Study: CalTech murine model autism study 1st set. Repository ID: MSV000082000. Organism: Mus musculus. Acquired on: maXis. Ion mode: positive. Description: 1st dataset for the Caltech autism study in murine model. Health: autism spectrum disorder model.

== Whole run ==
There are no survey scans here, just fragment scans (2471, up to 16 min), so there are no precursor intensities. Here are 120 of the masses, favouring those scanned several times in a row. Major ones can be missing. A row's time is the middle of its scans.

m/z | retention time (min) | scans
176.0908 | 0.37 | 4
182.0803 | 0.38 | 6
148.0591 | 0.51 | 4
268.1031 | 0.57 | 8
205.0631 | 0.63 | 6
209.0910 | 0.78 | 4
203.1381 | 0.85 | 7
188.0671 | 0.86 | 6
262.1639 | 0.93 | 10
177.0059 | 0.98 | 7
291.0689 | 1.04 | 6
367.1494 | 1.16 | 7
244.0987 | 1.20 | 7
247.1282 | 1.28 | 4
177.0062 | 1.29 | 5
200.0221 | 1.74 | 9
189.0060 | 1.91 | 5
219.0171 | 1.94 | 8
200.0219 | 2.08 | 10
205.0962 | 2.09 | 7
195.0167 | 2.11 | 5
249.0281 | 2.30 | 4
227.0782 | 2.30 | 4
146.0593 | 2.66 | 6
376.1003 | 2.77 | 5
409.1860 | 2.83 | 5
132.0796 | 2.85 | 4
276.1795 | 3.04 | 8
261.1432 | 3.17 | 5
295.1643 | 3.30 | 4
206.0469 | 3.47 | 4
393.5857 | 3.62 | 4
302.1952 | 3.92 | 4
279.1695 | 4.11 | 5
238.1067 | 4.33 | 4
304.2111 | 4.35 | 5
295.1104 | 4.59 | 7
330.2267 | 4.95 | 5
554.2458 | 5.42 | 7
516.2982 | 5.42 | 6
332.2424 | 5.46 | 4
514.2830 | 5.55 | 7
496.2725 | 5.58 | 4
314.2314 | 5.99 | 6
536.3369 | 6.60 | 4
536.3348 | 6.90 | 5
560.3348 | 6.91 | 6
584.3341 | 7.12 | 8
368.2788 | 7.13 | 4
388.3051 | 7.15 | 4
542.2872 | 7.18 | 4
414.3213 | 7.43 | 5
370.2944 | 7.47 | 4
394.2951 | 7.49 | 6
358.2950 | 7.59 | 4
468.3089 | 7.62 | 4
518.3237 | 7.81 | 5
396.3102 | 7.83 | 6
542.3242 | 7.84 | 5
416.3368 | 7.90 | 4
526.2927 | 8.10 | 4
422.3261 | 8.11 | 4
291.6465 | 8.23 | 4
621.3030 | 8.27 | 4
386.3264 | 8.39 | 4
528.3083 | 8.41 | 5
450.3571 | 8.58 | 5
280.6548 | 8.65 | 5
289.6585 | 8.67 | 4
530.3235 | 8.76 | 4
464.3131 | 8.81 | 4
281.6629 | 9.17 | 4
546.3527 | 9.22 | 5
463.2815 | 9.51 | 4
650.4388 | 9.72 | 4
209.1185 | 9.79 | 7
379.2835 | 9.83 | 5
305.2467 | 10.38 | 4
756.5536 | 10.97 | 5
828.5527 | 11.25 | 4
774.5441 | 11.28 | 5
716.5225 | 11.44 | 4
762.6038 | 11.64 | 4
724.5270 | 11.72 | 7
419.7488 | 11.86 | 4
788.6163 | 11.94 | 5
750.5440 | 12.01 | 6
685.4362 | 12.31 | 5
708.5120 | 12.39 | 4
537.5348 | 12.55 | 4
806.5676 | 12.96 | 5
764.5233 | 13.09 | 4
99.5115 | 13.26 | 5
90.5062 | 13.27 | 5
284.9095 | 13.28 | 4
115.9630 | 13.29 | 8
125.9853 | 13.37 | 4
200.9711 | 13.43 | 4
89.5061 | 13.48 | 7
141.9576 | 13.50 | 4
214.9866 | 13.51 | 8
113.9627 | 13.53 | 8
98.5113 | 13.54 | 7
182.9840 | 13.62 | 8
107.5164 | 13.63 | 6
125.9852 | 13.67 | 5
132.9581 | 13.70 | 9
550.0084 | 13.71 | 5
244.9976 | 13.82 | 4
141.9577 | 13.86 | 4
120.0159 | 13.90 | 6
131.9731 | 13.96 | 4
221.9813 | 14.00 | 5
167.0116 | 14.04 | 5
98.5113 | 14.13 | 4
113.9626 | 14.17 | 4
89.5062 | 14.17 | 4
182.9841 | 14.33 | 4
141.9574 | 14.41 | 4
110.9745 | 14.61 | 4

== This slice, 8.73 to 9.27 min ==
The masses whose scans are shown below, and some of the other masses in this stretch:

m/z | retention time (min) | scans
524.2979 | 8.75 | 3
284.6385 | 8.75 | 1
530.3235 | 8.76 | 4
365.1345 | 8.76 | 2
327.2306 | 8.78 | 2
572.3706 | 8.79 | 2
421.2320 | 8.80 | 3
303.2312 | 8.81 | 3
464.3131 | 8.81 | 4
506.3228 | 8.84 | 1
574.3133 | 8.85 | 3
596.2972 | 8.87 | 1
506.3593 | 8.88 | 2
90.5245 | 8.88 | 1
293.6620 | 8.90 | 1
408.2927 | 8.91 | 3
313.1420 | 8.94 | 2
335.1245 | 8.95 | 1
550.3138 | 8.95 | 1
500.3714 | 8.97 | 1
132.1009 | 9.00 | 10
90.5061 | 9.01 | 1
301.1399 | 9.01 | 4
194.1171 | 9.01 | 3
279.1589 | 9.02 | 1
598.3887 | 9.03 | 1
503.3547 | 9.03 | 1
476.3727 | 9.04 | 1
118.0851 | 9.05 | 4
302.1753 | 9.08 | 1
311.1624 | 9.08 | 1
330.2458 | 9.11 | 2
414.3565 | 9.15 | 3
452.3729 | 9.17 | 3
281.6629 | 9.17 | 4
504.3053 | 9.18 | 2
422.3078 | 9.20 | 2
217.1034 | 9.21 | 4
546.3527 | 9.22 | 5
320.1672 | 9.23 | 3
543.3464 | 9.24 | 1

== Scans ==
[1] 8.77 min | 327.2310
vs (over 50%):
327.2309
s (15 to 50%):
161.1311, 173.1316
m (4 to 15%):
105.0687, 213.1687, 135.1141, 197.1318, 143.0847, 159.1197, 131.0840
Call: Ion formula C22H31O2+; adduct and structure open.

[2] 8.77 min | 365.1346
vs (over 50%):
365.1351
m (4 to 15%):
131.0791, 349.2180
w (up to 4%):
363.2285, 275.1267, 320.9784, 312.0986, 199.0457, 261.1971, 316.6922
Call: Ion formula C20H22NaO5+; adduct and structure open. This ion alone may not settle the call.

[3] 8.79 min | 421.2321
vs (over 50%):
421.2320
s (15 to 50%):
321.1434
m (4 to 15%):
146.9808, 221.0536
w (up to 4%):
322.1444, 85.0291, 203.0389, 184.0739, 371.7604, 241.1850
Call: Tentatively Tri(butoxyethyl)phosphate, CCCCOCCOP(=O)(OCCOCCCC)OCCOCCCC (C18H39O7P, [M+Na]+). Class: Organic phosphoric acids and derivatives.
Ranked candidates for C18H39O7P [M+Na]+: 79% Tri(butoxyethyl)phosphate, CCCCOCCOP(=O)(OCCOCCCC)OCCOCCCC; 21% something else
Peak assignments: 421.2320: precursor; 321.1434: C12H27NaO6P+; 221.0536: C6H15NaO5P+; 146.9808: C2H5NaO4P+

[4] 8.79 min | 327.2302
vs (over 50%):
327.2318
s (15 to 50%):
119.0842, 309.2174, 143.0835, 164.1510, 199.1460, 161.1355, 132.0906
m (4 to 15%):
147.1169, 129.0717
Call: Tentative composition C22H31O2+.

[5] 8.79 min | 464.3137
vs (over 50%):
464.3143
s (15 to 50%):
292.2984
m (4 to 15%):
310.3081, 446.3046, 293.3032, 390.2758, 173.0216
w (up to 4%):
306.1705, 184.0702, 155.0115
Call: Candidate ion formulas, none certain: C30H42NO3+, score 0.86. Assuming C30H42NO3+: fragment formulas: 446.3046 C30H40NO2+, 390.2758 C27H36NO+. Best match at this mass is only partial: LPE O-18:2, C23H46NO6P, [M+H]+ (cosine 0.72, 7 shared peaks).

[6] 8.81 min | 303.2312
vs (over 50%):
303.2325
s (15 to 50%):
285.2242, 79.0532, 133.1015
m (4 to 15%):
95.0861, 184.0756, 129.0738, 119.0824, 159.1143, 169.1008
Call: Low-mass fragments fit 95.0861 C7H11+, 79.0532 C6H7+. No confident formula. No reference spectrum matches.

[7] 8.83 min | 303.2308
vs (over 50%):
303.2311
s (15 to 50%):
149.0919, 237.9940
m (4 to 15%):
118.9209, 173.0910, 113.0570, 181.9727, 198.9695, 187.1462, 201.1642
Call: Tentative composition C20H31O2+. Much of the strong signal is not assigned to this ion.

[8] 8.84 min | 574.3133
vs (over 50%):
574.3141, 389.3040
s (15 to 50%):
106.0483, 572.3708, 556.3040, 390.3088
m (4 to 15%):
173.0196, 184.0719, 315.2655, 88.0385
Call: A weak lead: LPS 22:4, C28H48NO9P, [M+H]+.
Peak assignments: 574.3141: precursor; 389.3040: C25H41O3+; 315.2655: C22H35O+; 184.0719: C5H15NO4P+; 173.0196: C3H10O6P+; 106.0483: C3H8NO3+; 88.0385: C3H6NO2+

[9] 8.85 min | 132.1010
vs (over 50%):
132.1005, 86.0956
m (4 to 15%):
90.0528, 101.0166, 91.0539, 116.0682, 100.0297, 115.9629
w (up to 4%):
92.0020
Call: Tentatively Leucine, CC(C)CC(N)C(=O)O or a related isomer (C6H13NO2, [M+H]+). A better scan would help confirm this.
Peak assignments: 132.1005: precursor; 86.0956: C5H12N+

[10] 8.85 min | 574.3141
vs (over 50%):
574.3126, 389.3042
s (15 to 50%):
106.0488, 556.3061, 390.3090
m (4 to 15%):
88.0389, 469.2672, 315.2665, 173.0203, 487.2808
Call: A weak lead: LPS 22:4, C28H48NO9P, [M+H]+.
Peak assignments: 574.3126: precursor; 469.2672: C25H42O6P+; 389.3042: C25H41O3+; 315.2665: C22H35O+; 173.0203: C3H10O6P+; 106.0488: C3H8NO3+; 88.0389: C3H6NO2+

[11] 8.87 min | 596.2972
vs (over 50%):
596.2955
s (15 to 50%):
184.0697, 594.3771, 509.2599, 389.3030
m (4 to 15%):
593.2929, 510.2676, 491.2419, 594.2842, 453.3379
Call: Appears at about the same time as scan 8, and the two masses fit one molecule, C28H48NO9P, as [M+H]+ there and [M+Na]+ here. The ion is then C28H48NNaO9P+.

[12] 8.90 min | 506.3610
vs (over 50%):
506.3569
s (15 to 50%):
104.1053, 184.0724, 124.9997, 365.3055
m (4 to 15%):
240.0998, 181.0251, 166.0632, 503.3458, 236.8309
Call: A weak lead: LPC O-18:2, C26H52NO6P, [M+H]+.
Peak assignments: 506.3569: precursor; 184.0724: C5H15NO4P+; 181.0251: C5H10O5P+; 166.0632: C12H8N+; 124.9997: C2H6O4P+; 104.1053: C5H14NO+

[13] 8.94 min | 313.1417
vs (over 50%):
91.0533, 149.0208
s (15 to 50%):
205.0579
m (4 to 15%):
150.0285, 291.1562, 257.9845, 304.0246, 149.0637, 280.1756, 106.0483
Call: Tentatively Benzyl butyl phthalate, CCCCOC(=O)c1ccccc1C(=O)OCc1ccccc1 or a related isomer (C19H20O4, [M+H]+). Much of the strong signal is not assigned to this ion.

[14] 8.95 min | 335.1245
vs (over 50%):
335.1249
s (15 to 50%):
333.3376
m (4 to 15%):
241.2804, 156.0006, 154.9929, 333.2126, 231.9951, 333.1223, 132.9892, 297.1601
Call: Comes out with scan 13, and together they fit one molecule, C19H20O4, as [M+H]+ there and [M+Na]+ here. The ion is then C19H20NaO4+.

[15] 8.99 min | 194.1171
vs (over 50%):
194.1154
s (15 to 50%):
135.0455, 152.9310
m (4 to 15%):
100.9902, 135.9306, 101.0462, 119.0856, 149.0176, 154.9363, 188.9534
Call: Likely formula C11H15NO2 ([M+H]+, ion C11H16NO2+).

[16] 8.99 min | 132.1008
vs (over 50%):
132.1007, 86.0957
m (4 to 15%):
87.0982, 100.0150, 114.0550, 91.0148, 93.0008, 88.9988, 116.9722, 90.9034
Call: Likely formula C6H13NO2 ([M+H]+, ion C6H14NO2+). Class: Carboxylic acids and derivatives.
Peak assignments: 132.1007: precursor; 86.0957: C5H12N+

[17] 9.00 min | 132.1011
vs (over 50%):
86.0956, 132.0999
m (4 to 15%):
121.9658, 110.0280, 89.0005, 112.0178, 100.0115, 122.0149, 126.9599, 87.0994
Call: Tentatively Leucine, CC(C)CC(N)C(=O)O or a related isomer (C6H13NO2, [M+H]+). Class: Carboxylic acids and derivatives. A better scan would help confirm this.
Peak assignments: 132.0999: precursor; 86.0956: C5H12N+

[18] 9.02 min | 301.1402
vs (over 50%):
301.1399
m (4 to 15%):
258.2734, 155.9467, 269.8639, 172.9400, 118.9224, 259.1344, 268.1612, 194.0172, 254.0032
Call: Ion formula C16H22NaO4+; adduct and structure open. This ion alone may not settle the call.

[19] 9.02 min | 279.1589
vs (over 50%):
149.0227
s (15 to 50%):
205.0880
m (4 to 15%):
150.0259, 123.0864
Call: Tentatively Dibutyl phthalate, CCCCOC(=O)c1ccccc1C(=O)OCCCC or a related isomer (C16H22O4, [M+H]+).
Ranked candidates for C16H22O4 [M+H]+: 39% Dibutyl phthalate, CCCCOC(=O)c1ccccc1C(=O)OCCCC; 6% Diisobutyl phthalate, CC(C)COC(=O)c1ccccc1C(=O)OCC(C)C; 6% Butyl isobutyl phthalate, CCCCOC(=O)c1ccccc1C(=O)OCC(C)C; 5% Octyl hydrogen phthalate, CCCCCCCCOC(=O)c1ccccc1C(=O)O; 44% something else
Peak assignments: 149.0227: C8H5O3+

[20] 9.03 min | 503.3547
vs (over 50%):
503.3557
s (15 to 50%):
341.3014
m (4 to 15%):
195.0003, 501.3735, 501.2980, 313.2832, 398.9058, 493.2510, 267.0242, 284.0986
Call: Precursor loses C6H10O5 to 341.3014. No confident formula. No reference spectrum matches.

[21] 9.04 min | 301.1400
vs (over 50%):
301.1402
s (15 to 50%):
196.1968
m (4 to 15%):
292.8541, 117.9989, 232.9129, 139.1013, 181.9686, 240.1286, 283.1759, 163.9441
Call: Comes out with scan 19, and together they fit one molecule, C16H22O4, as [M+H]+ there and [M+Na]+ here. That would make the ion C16H22NaO4+.

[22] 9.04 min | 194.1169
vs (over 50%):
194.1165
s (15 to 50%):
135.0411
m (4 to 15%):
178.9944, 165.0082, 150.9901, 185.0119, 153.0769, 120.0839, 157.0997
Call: Likely formula C11H15NO2 ([M+H]+, ion C11H16NO2+).

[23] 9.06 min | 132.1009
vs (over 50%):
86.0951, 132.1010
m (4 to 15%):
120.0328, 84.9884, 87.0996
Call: Tentatively Leucine, CC(C)CC(N)C(=O)O or a related isomer (C6H13NO2, [M+H]+). Class: Carboxylic acids and derivatives.
Peak assignments: 132.1010: precursor; 86.0951: C5H12N+

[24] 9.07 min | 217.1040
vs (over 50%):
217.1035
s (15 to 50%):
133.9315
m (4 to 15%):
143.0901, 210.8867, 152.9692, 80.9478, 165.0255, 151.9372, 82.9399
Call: Likely inorganic or metal-containing ion. A better scan would help confirm this.

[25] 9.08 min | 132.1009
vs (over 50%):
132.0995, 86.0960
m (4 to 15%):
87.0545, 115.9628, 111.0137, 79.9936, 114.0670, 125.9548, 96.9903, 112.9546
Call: Precursor loses CH2O2 to 86.0960. Low-mass fragments fit 87.0545 C3H7N2O+, 86.0960 C5H12N+. Commonly read as 86.0960 (leucine or isoleucine immonium), though other structures fit. Candidate ion formulas, none certain: C6H14NO2+, score 0.23. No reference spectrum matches.

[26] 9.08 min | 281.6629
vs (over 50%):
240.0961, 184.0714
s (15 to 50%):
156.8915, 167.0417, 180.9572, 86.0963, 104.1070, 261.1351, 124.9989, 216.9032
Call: No confident formula. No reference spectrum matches.

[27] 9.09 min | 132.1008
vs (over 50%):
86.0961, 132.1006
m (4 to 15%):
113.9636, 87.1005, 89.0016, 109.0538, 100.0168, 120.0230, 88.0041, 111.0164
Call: Tentatively Leucine, CC(C)CC(N)C(=O)O or a related isomer (C6H13NO2, [M+H]+). A better scan would help confirm this.
Peak assignments: 132.1006: precursor; 86.0961: C5H12N+

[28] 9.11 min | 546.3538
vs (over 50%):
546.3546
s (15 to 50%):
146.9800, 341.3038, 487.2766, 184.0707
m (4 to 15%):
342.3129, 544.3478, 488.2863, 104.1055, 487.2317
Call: Tentative composition C28H53NO7P+. Class: Glycerophospholipids.
Peak assignments: 488.2863: C25H45O7P+•; 487.2766: C25H44O7P+; 342.3129: C24H40N+; 341.3038: C21H41O3+; 184.0707: C5H15NO4P+; 104.1055: C5H14NO+

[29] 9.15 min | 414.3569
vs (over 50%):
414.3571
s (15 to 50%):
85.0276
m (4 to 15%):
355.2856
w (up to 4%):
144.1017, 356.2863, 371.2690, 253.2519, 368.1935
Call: Ion formula C24H48NO4+; adduct and structure open. Class: Fatty Acyls. A better scan would help confirm this.
Peak assignments: 414.3571: precursor; 253.2519: C17H33O+; 144.1017: C7H14NO2+; 85.0276: C4H5O2+

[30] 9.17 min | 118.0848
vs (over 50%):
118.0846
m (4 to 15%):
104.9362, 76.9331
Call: Likely inorganic or metal-containing ion. A better scan would help confirm this.

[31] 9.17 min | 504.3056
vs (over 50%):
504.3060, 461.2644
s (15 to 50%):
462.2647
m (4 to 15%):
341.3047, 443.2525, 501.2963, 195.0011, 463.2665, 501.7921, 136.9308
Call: Ion formula C23H48NNaO7P+; adduct and structure open. A better scan would help confirm this.

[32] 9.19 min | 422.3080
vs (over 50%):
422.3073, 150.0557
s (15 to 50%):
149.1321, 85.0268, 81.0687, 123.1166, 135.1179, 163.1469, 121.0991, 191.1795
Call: Low-mass fragments fit 163.1469 C12H19+, 149.1321 C11H17+, 123.1166 C9H15+, 81.0687 C6H9+. No confident formula. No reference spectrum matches.

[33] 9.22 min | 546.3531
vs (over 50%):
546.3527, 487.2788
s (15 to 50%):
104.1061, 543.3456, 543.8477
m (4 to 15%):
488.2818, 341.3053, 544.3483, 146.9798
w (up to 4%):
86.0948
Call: Likely the lipid LPC 18:0 (C26H54NO7P, [M+Na]+).
Peak assignments: 546.3527: precursor; 487.2788: C23H45NaO7P+; 146.9798: C2H5NaO4P+; 104.1061: C5H14NO+; 86.0948: C5H12N+

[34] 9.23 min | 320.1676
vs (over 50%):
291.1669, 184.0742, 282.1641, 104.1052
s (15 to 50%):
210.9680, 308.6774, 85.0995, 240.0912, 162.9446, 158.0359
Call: Low-mass fragments fit 104.1052 C5H14NO+, 85.0995 C6H13+. Commonly read as 104.1052 (choline), though other structures fit. No confident formula. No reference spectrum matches.

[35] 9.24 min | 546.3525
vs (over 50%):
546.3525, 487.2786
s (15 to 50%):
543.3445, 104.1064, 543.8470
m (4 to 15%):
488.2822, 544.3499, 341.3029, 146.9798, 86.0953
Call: Likely the lipid LPC 18:0 (C26H54NO7P, [M+Na]+).
Peak assignments: 546.3525: precursor; 487.2786: C23H45NaO7P+; 341.3029: C21H41O3+; 146.9798: C2H5NaO4P+; 104.1064: C5H14NO+; 86.0953: C5H12N+

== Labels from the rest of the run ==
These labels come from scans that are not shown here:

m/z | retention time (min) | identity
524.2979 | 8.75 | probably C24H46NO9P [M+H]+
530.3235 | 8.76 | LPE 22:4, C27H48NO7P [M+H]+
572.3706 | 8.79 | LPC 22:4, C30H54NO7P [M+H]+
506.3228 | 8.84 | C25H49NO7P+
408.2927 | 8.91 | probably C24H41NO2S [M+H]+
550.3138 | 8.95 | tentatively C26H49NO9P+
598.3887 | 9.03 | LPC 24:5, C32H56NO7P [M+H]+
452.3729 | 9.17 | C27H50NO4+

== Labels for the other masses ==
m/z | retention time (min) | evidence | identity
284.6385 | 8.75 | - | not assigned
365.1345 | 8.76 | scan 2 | probably C20H22NaO5+
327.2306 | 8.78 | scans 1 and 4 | probably C22H31O2+
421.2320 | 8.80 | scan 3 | tentatively Tri(butoxyethyl)phosphate, C18H39O7P [M+Na]+, usually a lab contaminant
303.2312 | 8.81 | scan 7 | tentatively C20H31O2+ (the spectrum may be mixed)
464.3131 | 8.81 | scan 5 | not assigned
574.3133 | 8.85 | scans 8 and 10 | tentatively LPS 22:4, C28H48NO9P [M+H]+
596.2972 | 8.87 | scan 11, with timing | probably [M+Na]+ of the molecule that gives 574.3133 (tentatively LPS 22:4)
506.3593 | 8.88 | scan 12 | tentatively LPC O-18:2, C26H52NO6P [M+H]+
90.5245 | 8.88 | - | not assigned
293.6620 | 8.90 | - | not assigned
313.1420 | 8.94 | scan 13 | tentatively Benzyl butyl phthalate or an isomer, C19H20O4 [M+H]+ (the spectrum may be mixed), usually a lab contaminant
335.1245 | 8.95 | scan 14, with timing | probably [M+Na]+ of the molecule that gives 313.1420 (tentatively Benzyl butyl phthalate or an isomer), usually a lab contaminant
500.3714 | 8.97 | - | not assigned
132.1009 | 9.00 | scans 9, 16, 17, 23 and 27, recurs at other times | tentatively Leucine or an isomer, C6H13NO2 [M+H]+ (perhaps background, or a peak's tail)
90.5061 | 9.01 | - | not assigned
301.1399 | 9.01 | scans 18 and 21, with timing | probably [M+Na]+ of the molecule that gives 279.1589 (tentatively Dibutyl phthalate or an isomer), usually a lab contaminant
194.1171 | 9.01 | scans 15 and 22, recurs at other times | probably C11H15NO2 [M+H]+ (perhaps background, or a peak's tail)
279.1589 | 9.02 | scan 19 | tentatively Dibutyl phthalate or an isomer, C16H22O4 [M+H]+, usually a lab contaminant
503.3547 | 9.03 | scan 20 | not assigned
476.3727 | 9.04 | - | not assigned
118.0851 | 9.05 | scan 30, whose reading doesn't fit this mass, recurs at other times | not assigned (perhaps background, or a peak's tail)
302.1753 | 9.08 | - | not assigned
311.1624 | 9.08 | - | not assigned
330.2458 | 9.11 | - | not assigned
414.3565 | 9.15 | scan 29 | probably C24H48NO4+
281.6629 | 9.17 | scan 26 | not assigned
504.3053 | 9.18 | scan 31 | probably C23H48NNaO7P+
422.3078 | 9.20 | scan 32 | not assigned
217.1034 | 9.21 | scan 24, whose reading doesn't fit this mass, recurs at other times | not assigned (perhaps background, or a peak's tail)
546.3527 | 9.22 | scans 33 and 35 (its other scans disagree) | likely LPC 18:0, C26H54NO7P [M+Na]+
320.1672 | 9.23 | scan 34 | not assigned
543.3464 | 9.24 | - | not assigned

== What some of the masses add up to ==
- At 8.85 min, 2 masses probably come from one molecule, tentatively LPS 22:4 (C28H48NO9P): 574.3133 [M+H]+ and 596.2972 [M+Na]+.
- At 8.94 min, 2 masses probably come from one molecule, tentatively Benzyl butyl phthalate or an isomer (C19H20O4), usually a lab contaminant: 313.1420 [M+H]+ and 335.1245 [M+Na]+.
- At 9.02 min, 2 masses probably come from one molecule, tentatively Dibutyl phthalate or an isomer (C16H22O4), usually a lab contaminant: 279.1589 [M+H]+ and 301.1399 [M+Na]+.